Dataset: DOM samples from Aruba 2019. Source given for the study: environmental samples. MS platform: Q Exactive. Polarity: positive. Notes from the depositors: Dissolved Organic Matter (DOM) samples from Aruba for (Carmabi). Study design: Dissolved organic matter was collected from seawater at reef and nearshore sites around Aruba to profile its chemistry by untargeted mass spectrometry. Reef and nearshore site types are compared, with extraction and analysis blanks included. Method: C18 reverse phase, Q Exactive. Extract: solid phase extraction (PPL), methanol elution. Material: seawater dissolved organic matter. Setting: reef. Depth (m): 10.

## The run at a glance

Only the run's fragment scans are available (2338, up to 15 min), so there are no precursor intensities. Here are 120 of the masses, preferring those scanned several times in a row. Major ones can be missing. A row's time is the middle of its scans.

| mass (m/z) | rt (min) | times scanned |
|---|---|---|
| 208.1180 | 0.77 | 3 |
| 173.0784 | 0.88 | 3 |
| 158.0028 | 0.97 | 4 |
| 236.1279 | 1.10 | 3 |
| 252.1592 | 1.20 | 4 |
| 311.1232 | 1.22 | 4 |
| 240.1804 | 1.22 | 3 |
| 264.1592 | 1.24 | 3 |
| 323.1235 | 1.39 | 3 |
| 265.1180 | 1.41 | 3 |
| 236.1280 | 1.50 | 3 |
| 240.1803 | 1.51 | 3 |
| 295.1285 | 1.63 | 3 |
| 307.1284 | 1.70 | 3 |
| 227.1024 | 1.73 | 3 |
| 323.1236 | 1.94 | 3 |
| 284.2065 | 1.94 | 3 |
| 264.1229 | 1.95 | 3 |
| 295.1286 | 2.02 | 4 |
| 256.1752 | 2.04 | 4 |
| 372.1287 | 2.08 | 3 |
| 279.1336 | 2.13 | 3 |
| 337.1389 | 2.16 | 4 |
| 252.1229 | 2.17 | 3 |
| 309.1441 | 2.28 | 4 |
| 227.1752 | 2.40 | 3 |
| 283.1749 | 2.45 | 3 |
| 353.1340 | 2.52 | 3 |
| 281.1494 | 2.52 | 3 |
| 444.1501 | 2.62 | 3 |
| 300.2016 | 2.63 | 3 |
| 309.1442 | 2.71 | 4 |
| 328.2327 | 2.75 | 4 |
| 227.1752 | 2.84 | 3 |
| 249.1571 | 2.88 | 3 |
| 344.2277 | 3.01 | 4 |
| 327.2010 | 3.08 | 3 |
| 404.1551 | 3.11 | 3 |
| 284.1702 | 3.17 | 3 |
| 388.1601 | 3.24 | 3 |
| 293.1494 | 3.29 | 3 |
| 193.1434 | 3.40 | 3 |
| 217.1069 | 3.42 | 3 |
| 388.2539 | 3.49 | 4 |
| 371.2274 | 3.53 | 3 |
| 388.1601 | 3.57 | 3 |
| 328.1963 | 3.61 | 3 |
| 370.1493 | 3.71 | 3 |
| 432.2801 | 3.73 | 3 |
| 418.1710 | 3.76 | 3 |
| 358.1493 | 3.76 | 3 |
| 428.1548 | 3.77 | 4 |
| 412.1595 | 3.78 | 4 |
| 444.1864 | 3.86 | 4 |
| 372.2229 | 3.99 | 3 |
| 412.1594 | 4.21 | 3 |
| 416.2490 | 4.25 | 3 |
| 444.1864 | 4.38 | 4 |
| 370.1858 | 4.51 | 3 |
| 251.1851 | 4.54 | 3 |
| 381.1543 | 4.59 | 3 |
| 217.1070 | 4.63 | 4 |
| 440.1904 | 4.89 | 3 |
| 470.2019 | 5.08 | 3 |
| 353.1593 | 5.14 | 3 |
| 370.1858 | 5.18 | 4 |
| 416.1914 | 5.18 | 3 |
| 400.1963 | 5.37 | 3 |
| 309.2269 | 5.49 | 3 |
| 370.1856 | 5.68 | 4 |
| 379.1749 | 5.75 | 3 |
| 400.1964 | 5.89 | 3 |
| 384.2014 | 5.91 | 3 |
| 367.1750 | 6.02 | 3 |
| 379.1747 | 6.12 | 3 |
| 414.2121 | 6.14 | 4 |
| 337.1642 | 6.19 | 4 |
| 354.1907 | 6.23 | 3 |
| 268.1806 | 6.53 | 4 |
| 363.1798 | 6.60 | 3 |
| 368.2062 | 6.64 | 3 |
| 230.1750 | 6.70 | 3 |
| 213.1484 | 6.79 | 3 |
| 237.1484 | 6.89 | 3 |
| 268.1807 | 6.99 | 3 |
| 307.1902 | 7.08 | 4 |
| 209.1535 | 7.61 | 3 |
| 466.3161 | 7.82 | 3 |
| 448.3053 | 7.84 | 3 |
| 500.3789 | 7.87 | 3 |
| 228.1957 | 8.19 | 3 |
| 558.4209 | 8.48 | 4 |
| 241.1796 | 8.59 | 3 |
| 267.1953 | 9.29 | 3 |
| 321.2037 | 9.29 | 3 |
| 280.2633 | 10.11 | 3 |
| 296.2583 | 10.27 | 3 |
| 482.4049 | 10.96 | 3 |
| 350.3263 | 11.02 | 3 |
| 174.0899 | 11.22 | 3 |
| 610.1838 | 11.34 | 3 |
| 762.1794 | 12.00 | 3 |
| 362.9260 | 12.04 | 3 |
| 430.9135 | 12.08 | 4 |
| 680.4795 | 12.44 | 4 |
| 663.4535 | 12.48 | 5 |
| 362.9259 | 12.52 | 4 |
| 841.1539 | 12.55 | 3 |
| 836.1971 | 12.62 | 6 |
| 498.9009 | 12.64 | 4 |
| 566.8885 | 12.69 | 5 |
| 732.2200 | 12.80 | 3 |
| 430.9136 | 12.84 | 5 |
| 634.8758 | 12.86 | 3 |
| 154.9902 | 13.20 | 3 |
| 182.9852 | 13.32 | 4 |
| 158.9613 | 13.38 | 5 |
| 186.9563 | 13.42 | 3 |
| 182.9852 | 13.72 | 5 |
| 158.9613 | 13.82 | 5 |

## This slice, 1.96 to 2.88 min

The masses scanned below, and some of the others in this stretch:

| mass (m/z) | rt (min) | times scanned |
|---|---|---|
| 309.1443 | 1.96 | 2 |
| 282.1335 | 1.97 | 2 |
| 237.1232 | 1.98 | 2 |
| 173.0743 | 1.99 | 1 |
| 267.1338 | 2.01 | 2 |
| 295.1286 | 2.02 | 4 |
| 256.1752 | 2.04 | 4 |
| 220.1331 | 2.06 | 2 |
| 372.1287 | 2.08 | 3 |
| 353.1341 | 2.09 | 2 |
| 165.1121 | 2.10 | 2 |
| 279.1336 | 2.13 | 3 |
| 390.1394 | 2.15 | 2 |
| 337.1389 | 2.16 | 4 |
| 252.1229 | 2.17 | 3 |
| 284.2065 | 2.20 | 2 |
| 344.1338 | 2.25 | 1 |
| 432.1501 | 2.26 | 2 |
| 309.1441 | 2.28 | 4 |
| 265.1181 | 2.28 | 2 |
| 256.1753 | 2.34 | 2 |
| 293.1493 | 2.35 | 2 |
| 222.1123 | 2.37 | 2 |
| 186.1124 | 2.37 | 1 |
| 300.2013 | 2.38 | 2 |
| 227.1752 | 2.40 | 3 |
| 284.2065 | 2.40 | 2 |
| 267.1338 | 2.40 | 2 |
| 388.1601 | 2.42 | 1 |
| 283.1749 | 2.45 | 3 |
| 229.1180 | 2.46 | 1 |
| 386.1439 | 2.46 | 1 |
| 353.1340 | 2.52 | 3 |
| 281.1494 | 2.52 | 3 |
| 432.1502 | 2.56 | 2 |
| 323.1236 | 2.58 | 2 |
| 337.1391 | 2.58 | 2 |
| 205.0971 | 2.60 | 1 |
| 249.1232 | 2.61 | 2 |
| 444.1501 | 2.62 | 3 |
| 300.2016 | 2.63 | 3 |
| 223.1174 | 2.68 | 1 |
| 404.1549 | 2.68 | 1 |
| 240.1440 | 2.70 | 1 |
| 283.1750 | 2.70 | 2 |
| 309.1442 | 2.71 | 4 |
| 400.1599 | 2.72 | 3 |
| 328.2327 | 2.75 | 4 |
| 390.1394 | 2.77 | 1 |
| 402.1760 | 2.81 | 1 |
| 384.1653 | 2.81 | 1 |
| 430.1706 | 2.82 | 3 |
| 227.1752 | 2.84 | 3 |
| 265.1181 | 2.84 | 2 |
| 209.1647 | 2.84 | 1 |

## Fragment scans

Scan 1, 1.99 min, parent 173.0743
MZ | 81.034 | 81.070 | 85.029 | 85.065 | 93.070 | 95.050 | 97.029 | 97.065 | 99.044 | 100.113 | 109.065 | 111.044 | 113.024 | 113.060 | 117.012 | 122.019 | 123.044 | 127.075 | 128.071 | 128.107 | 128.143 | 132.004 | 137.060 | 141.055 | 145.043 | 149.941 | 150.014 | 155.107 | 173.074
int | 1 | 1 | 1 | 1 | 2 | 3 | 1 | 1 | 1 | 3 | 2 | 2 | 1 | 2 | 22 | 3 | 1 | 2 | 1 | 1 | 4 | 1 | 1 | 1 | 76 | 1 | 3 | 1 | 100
C7H13N2OS+; most likely C7H12N2OS as [M+H]+. No structure assigned. Estimated probability 0.93.
Assigned peaks:
  117.012 C3H5N2OS+
  145.043 C5H9N2OS+
  173.074 C7H13N2OS+ (precursor)

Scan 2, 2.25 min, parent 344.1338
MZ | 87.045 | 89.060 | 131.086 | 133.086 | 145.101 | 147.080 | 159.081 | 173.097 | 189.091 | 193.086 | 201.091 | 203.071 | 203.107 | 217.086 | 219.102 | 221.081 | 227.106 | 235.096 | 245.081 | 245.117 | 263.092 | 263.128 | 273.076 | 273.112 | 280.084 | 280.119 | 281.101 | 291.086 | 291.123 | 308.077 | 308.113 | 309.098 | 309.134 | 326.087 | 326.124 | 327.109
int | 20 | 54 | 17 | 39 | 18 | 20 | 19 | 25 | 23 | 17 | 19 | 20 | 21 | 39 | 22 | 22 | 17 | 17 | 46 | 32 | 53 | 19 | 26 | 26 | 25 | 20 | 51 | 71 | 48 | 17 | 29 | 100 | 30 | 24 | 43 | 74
The ion is C15H22NO8+. Estimated probability 1.00.
Assigned peaks:
  87.045 C4H7O2+
  89.060 C4H9O2+
  131.086 C10H11+
  133.086 C6H13O3+
  145.101 C11H13+
  147.080 C10H11O+
  159.081 C11H11O+
  173.097 C12H13O+
  189.091 C12H13O2+
  193.086 C11H13O3+
  201.091 C13H13O2+
  203.071 C12H11O3+
  203.107 C13H15O2+
  217.086 C13H13O3+
  219.102 C13H15O3+
  221.081 C12H13O4+
  235.096 C13H15O4+
  245.081 C14H13O4+
  263.092 C14H15O5+
  273.076 C15H13O5+
  280.119 C14H18NO5+
  291.086 C15H15O6+
  308.113 C15H18NO6+
  309.098 C15H17O7+
  326.124 C15H20NO7+

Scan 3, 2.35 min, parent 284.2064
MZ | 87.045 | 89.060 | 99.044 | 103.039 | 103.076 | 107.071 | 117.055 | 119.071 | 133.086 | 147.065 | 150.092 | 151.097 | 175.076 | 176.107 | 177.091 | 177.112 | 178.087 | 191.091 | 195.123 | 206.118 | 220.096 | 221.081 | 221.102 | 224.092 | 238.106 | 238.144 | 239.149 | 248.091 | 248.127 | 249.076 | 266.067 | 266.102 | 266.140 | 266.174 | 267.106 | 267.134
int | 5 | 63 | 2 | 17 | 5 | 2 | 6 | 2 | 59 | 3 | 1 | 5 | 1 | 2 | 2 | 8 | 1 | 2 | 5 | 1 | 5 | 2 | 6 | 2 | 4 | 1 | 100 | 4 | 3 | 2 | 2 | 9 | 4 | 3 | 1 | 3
C12H30NO6+; most likely C12H26O6 as [M+NH4]+. No structure assigned. Estimated probability 0.91. Class: Organooxygen compounds.
Ranked candidates for C12H26O6 [M+NH4]+:
  3,6,9,12,15-Pentaoxaheptadecan-1-ol, CCOCCOCCOCCOCCOCCO (0.41)
  something else (0.59)
Assigned peaks:
  87.045 C4H7O2+
  89.060 C4H9O2+
  103.039 C4H7O3+
  103.076 C5H11O2+
  117.055 C5H9O3+
  133.086 C6H13O3+
  151.097 C6H15O4+
  195.123 C8H19O5+
  239.149 C10H23O6+

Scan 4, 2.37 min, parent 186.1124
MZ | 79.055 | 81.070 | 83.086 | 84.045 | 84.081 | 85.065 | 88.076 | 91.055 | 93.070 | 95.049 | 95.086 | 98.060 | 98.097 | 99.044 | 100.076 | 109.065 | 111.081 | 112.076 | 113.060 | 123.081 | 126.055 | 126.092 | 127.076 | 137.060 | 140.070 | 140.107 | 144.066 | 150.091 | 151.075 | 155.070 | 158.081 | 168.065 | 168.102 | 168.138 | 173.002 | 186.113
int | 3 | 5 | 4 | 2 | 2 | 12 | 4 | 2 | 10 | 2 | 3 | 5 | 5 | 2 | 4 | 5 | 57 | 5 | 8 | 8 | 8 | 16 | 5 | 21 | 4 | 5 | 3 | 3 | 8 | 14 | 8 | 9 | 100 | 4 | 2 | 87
The ion is C9H16NO3+. Estimated probability 1.00.
Assigned peaks:
  81.070 C6H9+
  85.065 C5H9O+
  93.070 C7H9+
  98.060 C5H8NO+
  98.097 C6H12N+
  100.076 C5H10NO+
  109.065 C7H9O+
  111.081 C7H11O+
  112.076 C6H10NO+
  113.060 C6H9O2+
  123.081 C8H11O+
  126.055 C6H8NO2+
  126.092 C7H12NO+
  127.076 C7H11O2+
  137.060 C8H9O2+
  140.070 C7H10NO2+
  140.107 C8H14NO+
  151.075 C9H11O2+
  155.070 C8H11O3+
  158.081 C7H12NO3+
  168.102 C9H14NO2+
  186.113 C9H16NO3+ (precursor)

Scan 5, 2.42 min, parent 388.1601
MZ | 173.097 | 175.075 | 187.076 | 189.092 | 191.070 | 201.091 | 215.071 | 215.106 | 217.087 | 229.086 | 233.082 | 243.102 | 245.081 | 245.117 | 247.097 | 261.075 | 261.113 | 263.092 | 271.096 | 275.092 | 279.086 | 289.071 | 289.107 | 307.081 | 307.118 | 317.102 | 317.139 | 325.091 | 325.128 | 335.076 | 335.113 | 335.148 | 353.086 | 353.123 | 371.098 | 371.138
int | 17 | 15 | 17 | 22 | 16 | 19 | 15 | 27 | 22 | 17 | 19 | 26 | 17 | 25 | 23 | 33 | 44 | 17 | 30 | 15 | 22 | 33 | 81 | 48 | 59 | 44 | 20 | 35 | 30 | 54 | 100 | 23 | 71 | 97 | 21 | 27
C17H26NO9+; most likely C17H22O9 as [M+NH4]+. No structure assigned. Estimated probability 0.98.
Assigned peaks:
  173.097 C12H13O+
  175.075 C11H11O2+
  187.076 C12H11O2+
  189.092 C12H13O2+
  191.070 C11H11O3+
  201.091 C13H13O2+
  215.106 C14H15O2+
  229.086 C14H13O3+
  243.102 C15H15O3+
  245.081 C14H13O4+
  245.117 C15H17O3+
  247.097 C14H15O4+
  261.075 C14H13O5+
  261.113 C15H17O4+
  263.092 C14H15O5+
  271.096 C16H15O4+
  275.092 C15H15O5+
  279.086 C14H15O6+
  289.071 C15H13O6+
  289.107 C16H17O5+
  307.081 C15H15O7+
  307.118 C16H19O6+
  317.102 C17H17O6+
  325.128 C16H21O7+
  335.113 C17H19O7+
  353.123 C17H21O8+

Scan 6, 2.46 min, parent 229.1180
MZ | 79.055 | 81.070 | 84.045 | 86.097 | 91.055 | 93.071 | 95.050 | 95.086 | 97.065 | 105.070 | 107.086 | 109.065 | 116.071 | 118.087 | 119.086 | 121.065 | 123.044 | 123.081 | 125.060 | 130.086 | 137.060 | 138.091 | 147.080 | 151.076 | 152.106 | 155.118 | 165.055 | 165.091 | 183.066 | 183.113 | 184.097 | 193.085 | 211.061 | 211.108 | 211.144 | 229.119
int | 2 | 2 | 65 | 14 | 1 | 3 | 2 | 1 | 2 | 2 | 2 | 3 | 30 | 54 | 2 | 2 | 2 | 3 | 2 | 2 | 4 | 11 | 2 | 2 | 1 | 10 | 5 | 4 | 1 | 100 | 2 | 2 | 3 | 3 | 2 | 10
Tentative: Pyroglutamylvaline (C10H16N2O4, [M+H]+), CC(C)C(NC(=O)C1CCC(=O)N1)C(=O)O, or a close isomer.
Assigned peaks:
  84.045 C4H6NO+
  86.097 C5H12N+
  116.071 C5H10NO2+
  118.087 C5H12NO2+
  119.086 C9H11+
  138.091 C8H12NO+
  155.118 C8H15N2O+
  183.113 C9H15N2O2+
  211.108 C10H15N2O3+
  229.119 C10H17N2O4+ (precursor)

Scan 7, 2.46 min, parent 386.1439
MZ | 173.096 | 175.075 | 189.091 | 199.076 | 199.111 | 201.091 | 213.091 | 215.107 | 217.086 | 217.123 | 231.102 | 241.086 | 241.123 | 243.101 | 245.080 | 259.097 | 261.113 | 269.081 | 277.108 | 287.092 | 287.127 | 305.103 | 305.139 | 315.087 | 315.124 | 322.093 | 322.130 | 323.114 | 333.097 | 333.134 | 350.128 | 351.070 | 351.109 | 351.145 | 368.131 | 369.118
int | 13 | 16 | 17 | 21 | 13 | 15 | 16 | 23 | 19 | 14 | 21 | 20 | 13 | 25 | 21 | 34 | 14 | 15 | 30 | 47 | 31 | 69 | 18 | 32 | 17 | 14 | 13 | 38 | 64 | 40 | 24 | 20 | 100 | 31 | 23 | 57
C17H24NO9+; most likely C17H20O9 as [M+NH4]+. No structure assigned. Estimated probability 0.93.
Assigned peaks:
  173.096 C12H13O+
  175.075 C11H11O2+
  189.091 C12H13O2+
  199.076 C13H11O2+
  199.111 C14H15O+
  201.091 C13H13O2+
  213.091 C14H13O2+
  215.107 C14H15O2+
  217.086 C13H13O3+
  217.123 C14H17O2+
  231.102 C14H15O3+
  241.086 C15H13O3+
  241.123 C16H17O2+
  243.101 C15H15O3+
  259.097 C15H15O4+
  261.113 C15H17O4+
  269.081 C16H13O4+
  277.108 C15H17O5+
  287.092 C16H15O5+
  305.103 C16H17O6+
  315.087 C17H15O6+
  322.093 C15H16NO7+
  323.114 C16H19O7+
  333.097 C17H17O7+
  351.109 C17H19O8+
  369.118 C17H21O9+

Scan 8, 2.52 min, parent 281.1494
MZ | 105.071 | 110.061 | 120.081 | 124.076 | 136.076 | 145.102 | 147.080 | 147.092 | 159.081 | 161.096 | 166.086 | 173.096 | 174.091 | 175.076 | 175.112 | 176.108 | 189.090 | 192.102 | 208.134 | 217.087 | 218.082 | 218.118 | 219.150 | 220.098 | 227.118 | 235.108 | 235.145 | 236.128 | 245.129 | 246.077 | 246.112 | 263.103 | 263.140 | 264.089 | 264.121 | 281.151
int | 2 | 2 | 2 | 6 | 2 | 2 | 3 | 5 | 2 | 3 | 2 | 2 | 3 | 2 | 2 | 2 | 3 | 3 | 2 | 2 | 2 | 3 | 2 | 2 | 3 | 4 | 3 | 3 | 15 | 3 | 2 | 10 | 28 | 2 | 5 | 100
The ion is C14H21N2O4+. Estimated probability 0.91.
Assigned peaks:
  105.071 C8H9+
  110.061 C6H8NO+
  120.081 C8H10N+
  124.076 C7H10NO+
  136.076 C8H10NO+
  145.102 C11H13+
  147.080 C10H11O+
  147.092 C9H11N2+
  159.081 C11H11O+
  161.096 C11H13O+
  166.086 C9H12NO2+
  173.096 C12H13O+
  174.091 C11H12NO+
  175.076 C11H11O2+
  175.112 C12H15O+
  176.108 C11H14NO+
  192.102 C11H14NO2+
  208.134 C12H18NO2+
  217.087 C13H13O3+
  218.082 C12H12NO3+
  218.118 C13H16NO2+
  219.150 C13H19N2O+
  220.098 C12H14NO3+
  227.118 C14H15N2O+
  235.108 C12H15N2O3+
  235.145 C13H19N2O2+
  236.128 C13H18NO3+
  245.129 C14H17N2O2+
  246.112 C14H16NO3+
  263.140 C14H19N2O3+
  281.151 C14H21N2O4+ (precursor)

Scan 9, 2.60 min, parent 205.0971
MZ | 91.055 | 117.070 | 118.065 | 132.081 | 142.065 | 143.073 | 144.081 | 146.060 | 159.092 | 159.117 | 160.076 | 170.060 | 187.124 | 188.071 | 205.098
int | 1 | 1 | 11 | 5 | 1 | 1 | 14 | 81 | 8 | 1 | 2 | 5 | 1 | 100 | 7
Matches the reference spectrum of Tryptophan. Formula C11H12N2O2, ion [M+H]+, structure NC(Cc1c[nH]c2ccccc12)C(=O)O. Ambiguous: O=C(O)CNCc1c[nH]c2ccccc12 fits too.
Assigned peaks:
  118.065 C8H8N+
  132.081 C9H10N+
  142.065 C10H8N+
  144.081 C10H10N+
  146.060 C9H8NO+
  159.092 C10H11N2+
  160.076 C10H10NO+
  170.060 C11H8NO+
  188.071 C11H10NO2+
  205.098 C11H13N2O2+ (precursor)

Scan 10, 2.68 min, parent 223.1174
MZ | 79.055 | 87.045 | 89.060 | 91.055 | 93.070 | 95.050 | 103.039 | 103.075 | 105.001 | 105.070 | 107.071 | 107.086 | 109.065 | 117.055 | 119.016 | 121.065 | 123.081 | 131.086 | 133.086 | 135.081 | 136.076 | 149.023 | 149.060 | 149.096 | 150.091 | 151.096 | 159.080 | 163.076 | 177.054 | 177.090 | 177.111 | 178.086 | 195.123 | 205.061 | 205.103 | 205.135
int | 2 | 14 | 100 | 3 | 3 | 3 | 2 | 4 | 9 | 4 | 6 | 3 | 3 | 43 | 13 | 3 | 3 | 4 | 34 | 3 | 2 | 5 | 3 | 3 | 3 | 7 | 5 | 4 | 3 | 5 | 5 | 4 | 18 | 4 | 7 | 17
C9H19O6+; most likely C9H18O6 as [M+H]+. No structure assigned. Estimated probability 0.99.
Ranked candidates for C9H18O6 [M+H]+:
  2-[2-[2-(2-hydroxyethoxy)ethoxy]ethoxy]ethyl formate, O=COCCOCCOCCOCCO (0.23)
  2-[2-(2-hydroxyethoxy)ethoxy]ethyl 2-hydroxypropanoate, CC(O)C(=O)OCCOCCOCCO (0.04)
  something else (0.73)
Assigned peaks:
  87.045 C4H7O2+
  89.060 C4H9O2+
  103.075 C5H11O2+
  107.071 C4H11O3+
  117.055 C5H9O3+
  133.086 C6H13O3+
  151.096 C6H15O4+
  177.111 C8H17O4+
  195.123 C8H19O5+

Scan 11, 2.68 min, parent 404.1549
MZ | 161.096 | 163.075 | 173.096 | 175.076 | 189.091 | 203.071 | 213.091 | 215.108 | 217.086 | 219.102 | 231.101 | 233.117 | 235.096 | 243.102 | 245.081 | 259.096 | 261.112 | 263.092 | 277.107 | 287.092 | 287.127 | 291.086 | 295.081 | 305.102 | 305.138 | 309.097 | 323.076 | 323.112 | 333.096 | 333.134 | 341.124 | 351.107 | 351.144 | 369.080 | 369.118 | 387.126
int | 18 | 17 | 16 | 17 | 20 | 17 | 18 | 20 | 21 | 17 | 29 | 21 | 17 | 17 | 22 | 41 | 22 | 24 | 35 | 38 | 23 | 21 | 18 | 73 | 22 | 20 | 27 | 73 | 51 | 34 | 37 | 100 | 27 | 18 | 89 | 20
C17H26NO10+; most likely C17H22O10 as [M+NH4]+. No structure assigned. Estimated probability 0.98.
Assigned peaks:
  161.096 C11H13O+
  163.075 C10H11O2+
  173.096 C12H13O+
  175.076 C11H11O2+
  189.091 C12H13O2+
  203.071 C12H11O3+
  213.091 C14H13O2+
  217.086 C13H13O3+
  219.102 C13H15O3+
  231.101 C14H15O3+
  233.117 C14H17O3+
  235.096 C13H15O4+
  243.102 C15H15O3+
  245.081 C14H13O4+
  259.096 C15H15O4+
  261.112 C15H17O4+
  263.092 C14H15O5+
  277.107 C15H17O5+
  287.092 C16H15O5+
  291.086 C15H15O6+
  295.081 C14H15O7+
  305.102 C16H17O6+
  309.097 C15H17O7+
  323.076 C15H15O8+
  323.112 C16H19O7+
  333.096 C17H17O7+
  341.124 C16H21O8+
  351.107 C17H19O8+
  369.118 C17H21O9+

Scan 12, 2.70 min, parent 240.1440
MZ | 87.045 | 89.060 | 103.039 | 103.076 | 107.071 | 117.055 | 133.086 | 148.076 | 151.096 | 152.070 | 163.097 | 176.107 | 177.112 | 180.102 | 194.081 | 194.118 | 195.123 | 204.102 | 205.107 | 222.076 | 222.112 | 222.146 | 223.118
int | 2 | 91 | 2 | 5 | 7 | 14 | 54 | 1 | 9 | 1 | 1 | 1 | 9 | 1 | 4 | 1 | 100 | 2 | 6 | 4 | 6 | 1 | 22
Comes out with scan 10, and together they fit one molecule, C9H18O6, as [M+H]+ there and [M+NH4]+ here. So this ion is probably C9H22NO6+.
Assigned peaks:
  89.060 C4H9O2+
  103.076 C5H11O2+
  107.071 C4H11O3+
  117.055 C5H9O3+
  133.086 C6H13O3+
  151.096 C6H15O4+
  177.112 C8H17O4+
  195.123 C8H19O5+
  205.107 C9H17O5+
  223.118 C9H19O6+

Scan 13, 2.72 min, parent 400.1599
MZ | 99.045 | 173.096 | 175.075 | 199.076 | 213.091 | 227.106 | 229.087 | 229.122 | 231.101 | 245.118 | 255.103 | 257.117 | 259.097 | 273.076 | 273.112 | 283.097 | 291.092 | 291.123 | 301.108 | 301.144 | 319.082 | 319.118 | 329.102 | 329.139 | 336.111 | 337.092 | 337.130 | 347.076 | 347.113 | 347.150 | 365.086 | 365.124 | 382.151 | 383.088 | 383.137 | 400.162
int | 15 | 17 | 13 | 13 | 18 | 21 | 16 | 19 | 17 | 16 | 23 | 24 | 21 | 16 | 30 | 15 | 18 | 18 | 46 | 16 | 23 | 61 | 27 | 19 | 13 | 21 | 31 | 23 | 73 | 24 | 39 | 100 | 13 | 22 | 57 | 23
C18H26NO9+; most likely C18H22O9 as [M+NH4]+. No structure assigned. Estimated probability 0.97.
Assigned peaks:
  99.045 C5H7O2+
  173.096 C12H13O+
  175.075 C11H11O2+
  199.076 C13H11O2+
  213.091 C14H13O2+
  227.106 C15H15O2+
  229.122 C15H17O2+
  231.101 C14H15O3+
  245.118 C15H17O3+
  255.103 C16H15O3+
  257.117 C16H17O3+
  259.097 C15H15O4+
  273.076 C15H13O5+
  273.112 C16H17O4+
  283.097 C17H15O4+
  291.123 C16H19O5+
  301.108 C17H17O5+
  319.082 C16H15O7+
  319.118 C17H19O6+
  329.102 C18H17O6+
  337.092 C16H17O8+
  347.113 C18H19O7+
  365.124 C18H21O8+
  382.151 C18H24NO8+
  400.162 C18H26NO9+ (precursor)

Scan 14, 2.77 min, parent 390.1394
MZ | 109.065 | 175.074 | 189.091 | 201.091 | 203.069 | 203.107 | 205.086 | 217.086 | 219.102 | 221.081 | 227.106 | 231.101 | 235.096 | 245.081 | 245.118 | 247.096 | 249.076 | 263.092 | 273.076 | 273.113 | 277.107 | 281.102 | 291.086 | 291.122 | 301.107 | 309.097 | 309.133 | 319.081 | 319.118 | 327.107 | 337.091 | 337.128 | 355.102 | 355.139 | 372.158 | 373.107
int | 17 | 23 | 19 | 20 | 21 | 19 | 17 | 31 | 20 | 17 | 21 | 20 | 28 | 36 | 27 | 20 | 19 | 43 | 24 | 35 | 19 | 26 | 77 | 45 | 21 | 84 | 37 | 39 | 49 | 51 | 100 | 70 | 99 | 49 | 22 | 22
C16H24NO10+; most likely C16H20O10 as [M+NH4]+. No structure assigned. Estimated probability 0.99.
Assigned peaks:
  109.065 C7H9O+
  189.091 C12H13O2+
  201.091 C13H13O2+
  203.107 C13H15O2+
  205.086 C12H13O3+
  217.086 C13H13O3+
  219.102 C13H15O3+
  221.081 C12H13O4+
  231.101 C14H15O3+
  235.096 C13H15O4+
  245.081 C14H13O4+
  245.118 C15H17O3+
  247.096 C14H15O4+
  249.076 C13H13O5+
  263.092 C14H15O5+
  273.076 C15H13O5+
  277.107 C15H17O5+
  281.102 C14H17O6+
  291.086 C15H15O6+
  309.097 C15H17O7+
  319.081 C16H15O7+
  327.107 C15H19O8+
  337.091 C16H17O8+
  355.102 C16H19O9+

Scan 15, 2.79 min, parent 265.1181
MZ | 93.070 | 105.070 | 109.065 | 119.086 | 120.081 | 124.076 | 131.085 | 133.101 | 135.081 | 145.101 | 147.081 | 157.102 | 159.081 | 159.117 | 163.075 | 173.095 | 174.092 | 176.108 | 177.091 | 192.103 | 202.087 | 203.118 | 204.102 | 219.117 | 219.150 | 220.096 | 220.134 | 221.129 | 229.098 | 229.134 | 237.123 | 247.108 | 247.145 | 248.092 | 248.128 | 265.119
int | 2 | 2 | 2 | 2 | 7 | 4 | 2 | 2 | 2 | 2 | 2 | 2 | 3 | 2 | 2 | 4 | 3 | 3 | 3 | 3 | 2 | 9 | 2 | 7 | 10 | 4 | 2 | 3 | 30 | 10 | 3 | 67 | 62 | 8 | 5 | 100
The ion is C13H17N2O4+. Estimated probability 0.99.
Assigned peaks:
  120.081 C8H10N+
  124.076 C7H10NO+
  159.081 C11H11O+
  173.095 C12H13O+
  174.092 C11H12NO+
  176.108 C11H14NO+
  177.091 C11H13O2+
  192.103 C11H14NO2+
  203.118 C12H15N2O+
  221.129 C12H17N2O2+
  229.098 C13H13N2O2+
  237.123 C12H17N2O3+
  247.108 C13H15N2O3+
  248.092 C13H14NO4+
  265.119 C13H17N2O4+ (precursor)

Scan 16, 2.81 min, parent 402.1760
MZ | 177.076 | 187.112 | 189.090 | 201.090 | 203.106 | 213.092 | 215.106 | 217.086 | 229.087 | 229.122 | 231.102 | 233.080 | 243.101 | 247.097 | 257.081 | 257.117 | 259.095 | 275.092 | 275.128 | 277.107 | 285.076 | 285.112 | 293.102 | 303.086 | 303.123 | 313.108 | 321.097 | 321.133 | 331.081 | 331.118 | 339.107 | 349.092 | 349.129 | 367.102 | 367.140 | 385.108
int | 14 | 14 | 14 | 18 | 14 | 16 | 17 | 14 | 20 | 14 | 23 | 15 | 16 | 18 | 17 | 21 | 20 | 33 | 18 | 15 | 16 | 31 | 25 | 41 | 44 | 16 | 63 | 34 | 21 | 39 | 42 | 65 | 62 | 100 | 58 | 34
C18H28NO9+; most likely C18H24O9 as [M+NH4]+. No structure assigned. Estimated probability 0.97.
Assigned peaks:
  177.076 C7H13O5+
  187.112 C13H15O+
  189.090 C12H13O2+
  201.090 C13H13O2+
  203.106 C13H15O2+
  213.092 C14H13O2+
  215.106 C14H15O2+
  217.086 C13H13O3+
  229.122 C15H17O2+
  243.101 C15H15O3+
  257.081 C15H13O4+
  257.117 C16H17O3+
  275.092 C15H15O5+
  275.128 C16H19O4+
  277.107 C15H17O5+
  285.076 C16H13O5+
  285.112 C17H17O4+
  293.102 C15H17O6+
  303.086 C16H15O6+
  303.123 C17H19O5+
  321.097 C16H17O7+
  321.133 C17H21O6+
  331.118 C18H19O6+
  339.107 C16H19O8+
  349.129 C18H21O7+
  367.140 C18H23O8+

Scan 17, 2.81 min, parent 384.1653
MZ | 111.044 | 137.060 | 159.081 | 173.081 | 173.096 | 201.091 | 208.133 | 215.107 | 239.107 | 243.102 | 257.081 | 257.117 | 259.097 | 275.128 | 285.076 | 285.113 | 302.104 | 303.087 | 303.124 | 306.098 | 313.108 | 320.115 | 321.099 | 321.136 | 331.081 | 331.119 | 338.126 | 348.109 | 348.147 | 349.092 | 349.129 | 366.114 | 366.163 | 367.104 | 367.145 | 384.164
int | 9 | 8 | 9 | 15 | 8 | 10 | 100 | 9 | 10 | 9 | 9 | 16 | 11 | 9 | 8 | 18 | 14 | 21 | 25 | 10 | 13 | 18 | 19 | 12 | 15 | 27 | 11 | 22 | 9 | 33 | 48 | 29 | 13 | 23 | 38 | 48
The ion is C18H26NO8+. This ion alone may not settle the call. Estimated probability 0.97.
Assigned peaks:
  111.044 C6H7O2+
  137.060 C8H9O2+
  159.081 C11H11O+
  173.081 C8H13O4+
  173.096 C12H13O+
  201.091 C13H13O2+
  208.133 C12H18NO2+
  215.107 C14H15O2+
  239.107 C16H15O2+
  243.102 C15H15O3+
  257.081 C15H13O4+
  257.117 C16H17O3+
  259.097 C15H15O4+
  275.128 C16H19O4+
  285.076 C16H13O5+
  285.113 C17H17O4+
  303.087 C16H15O6+
  303.124 C17H19O5+
  306.098 C15H16NO6+
  313.108 C18H17O5+
  331.119 C18H19O6+
  349.129 C18H21O7+
  384.164 C18H26NO8+ (precursor)

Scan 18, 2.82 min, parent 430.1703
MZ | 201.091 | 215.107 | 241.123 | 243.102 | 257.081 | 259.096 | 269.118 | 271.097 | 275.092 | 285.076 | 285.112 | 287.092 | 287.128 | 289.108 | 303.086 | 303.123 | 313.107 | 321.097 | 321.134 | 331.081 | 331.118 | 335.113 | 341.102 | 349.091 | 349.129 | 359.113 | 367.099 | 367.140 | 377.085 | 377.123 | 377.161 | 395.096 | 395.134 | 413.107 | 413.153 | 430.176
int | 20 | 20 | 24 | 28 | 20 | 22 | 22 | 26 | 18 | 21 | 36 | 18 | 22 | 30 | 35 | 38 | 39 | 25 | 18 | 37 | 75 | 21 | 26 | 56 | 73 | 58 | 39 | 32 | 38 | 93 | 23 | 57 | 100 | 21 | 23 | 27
C19H28NO10+; most likely C19H24O10 as [M+NH4]+. No structure assigned. Estimated probability 0.98.
Assigned peaks:
  201.091 C13H13O2+
  215.107 C14H15O2+
  241.123 C16H17O2+
  269.118 C17H17O3+
  271.097 C16H15O4+
  285.076 C16H13O5+
  285.112 C17H17O4+
  287.092 C16H15O5+
  287.128 C17H19O4+
  289.108 C16H17O5+
  303.086 C16H15O6+
  303.123 C17H19O5+
  313.107 C18H17O5+
  321.097 C16H17O7+
  321.134 C17H21O6+
  331.081 C17H15O7+
  331.118 C18H19O6+
  335.113 C17H19O7+
  341.102 C19H17O6+
  349.091 C17H17O8+
  349.129 C18H21O7+
  359.113 C19H19O7+
  367.140 C18H23O8+
  377.123 C19H21O8+
  395.134 C19H23O9+
  430.176 C19H28NO10+ (precursor)

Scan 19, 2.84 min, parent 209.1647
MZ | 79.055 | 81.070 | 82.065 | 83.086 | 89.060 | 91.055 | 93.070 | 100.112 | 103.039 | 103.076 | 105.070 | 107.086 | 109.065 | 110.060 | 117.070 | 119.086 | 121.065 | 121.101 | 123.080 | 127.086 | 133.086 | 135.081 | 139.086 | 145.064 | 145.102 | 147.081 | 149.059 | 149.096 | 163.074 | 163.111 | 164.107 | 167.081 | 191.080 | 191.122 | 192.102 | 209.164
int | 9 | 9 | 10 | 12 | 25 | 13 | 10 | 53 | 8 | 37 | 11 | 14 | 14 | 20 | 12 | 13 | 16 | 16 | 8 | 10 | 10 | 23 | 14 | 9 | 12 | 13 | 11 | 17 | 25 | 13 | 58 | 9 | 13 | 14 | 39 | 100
The ion is C12H21N2O+. Estimated probability 0.96.
Assigned peaks:
  79.055 C6H7+
  81.070 C6H9+
  82.065 C5H8N+
  83.086 C6H11+
  91.055 C7H7+
  93.070 C7H9+
  100.112 C6H14N+
  105.070 C8H9+
  107.086 C8H11+
  109.065 C7H9O+
  110.060 C6H8NO+
  117.070 C9H9+
  119.086 C9H11+
  121.065 C8H9O+
  121.101 C9H13+
  123.080 C8H11O+
  127.086 C6H11N2O+
  135.081 C9H11O+
  139.086 C7H11N2O+
  145.102 C11H13+
  149.096 C10H13O+
  163.111 C11H15O+
  164.107 C10H14NO+
  209.164 C12H21N2O+ (precursor)

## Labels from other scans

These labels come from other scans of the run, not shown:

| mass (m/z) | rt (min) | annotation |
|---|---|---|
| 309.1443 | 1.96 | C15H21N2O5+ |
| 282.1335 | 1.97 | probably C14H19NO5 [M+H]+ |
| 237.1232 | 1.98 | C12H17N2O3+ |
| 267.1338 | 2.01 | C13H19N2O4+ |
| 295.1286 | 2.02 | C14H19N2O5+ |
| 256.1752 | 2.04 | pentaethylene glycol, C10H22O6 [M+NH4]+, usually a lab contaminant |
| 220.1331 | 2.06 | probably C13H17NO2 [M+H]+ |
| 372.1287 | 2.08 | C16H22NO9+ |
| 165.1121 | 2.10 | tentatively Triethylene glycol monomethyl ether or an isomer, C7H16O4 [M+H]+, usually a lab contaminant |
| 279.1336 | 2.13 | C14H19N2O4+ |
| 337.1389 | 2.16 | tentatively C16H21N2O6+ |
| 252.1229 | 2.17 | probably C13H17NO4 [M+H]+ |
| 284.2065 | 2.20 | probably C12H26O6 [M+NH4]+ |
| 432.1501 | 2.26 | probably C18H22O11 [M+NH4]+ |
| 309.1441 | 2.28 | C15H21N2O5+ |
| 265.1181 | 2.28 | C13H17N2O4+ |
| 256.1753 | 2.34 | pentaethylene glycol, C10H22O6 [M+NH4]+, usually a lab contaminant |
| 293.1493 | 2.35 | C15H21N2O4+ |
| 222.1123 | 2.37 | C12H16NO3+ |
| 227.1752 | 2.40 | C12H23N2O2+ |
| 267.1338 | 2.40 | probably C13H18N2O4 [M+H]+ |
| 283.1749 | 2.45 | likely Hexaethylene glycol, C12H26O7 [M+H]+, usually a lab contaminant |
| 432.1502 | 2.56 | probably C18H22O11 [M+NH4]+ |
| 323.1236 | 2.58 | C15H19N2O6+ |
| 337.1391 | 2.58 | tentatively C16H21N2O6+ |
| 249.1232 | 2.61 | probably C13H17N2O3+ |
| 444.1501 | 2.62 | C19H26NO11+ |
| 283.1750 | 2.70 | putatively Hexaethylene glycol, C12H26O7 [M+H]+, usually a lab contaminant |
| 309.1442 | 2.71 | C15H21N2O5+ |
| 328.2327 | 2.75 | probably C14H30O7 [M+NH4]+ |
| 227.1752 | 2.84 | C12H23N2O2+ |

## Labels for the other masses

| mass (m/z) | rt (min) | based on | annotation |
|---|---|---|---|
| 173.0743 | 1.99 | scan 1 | probably C7H12N2OS [M+H]+ |
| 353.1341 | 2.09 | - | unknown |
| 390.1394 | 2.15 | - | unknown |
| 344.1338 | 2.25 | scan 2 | C15H22NO8+ |
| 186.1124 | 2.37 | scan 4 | C9H16NO3+ |
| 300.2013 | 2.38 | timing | probably [M+NH4]+ of the molecule that gives 283.1749 (likely Hexaethylene glycol), usually a lab contaminant |
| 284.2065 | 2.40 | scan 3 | probably C12H26O6 [M+NH4]+ |
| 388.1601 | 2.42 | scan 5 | probably C17H22O9 [M+NH4]+ |
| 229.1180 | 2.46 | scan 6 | tentatively Pyroglutamylvaline or an isomer, C10H16N2O4 [M+H]+ |
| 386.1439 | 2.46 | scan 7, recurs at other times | probably C17H20O9 [M+NH4]+ (perhaps background, or a peak's tail) |
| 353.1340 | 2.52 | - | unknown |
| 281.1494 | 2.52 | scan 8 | C14H21N2O4+ |
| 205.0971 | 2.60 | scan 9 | putatively Tryptophan or an isomer, C11H12N2O2 [M+H]+ |
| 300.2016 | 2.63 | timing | probably [M+NH4]+ of the molecule that gives 283.1750 (putatively Hexaethylene glycol), usually a lab contaminant |
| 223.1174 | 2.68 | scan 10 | probably C9H18O6 [M+H]+ |
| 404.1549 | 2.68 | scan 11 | probably C17H22O10 [M+NH4]+ |
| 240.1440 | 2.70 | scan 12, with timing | probably [M+NH4]+ of the molecule that gives 223.1174 (C9H18O6) |
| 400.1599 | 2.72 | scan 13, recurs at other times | probably C18H22O9 [M+NH4]+ (perhaps background, or a peak's tail) |
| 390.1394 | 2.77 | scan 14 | probably C16H20O10 [M+NH4]+ |
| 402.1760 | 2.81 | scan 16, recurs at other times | probably C18H24O9 [M+NH4]+ (perhaps background, or a peak's tail) |
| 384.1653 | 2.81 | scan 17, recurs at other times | probably C18H26NO8+ (perhaps background, or a peak's tail) |
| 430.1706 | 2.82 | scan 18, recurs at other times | probably C19H24O10 [M+NH4]+ (perhaps background, or a peak's tail) |
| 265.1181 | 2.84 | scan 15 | C13H17N2O4+ |
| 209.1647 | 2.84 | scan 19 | C12H21N2O+ |

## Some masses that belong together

- At 2.45 min, 2 masses probably come from one molecule, likely Hexaethylene glycol (C12H26O7), usually a lab contaminant: 283.1749 [M+H]+ and 300.2013 [M+NH4]+.
- At 2.68 min, 2 masses probably come from one molecule, C9H18O6: 223.1174 [M+H]+ and 240.1440 [M+NH4]+.
- At 2.70 min, 2 masses probably come from one molecule, putatively Hexaethylene glycol (C12H26O7), usually a lab contaminant: 283.1750 [M+H]+ and 300.2016 [M+NH4]+.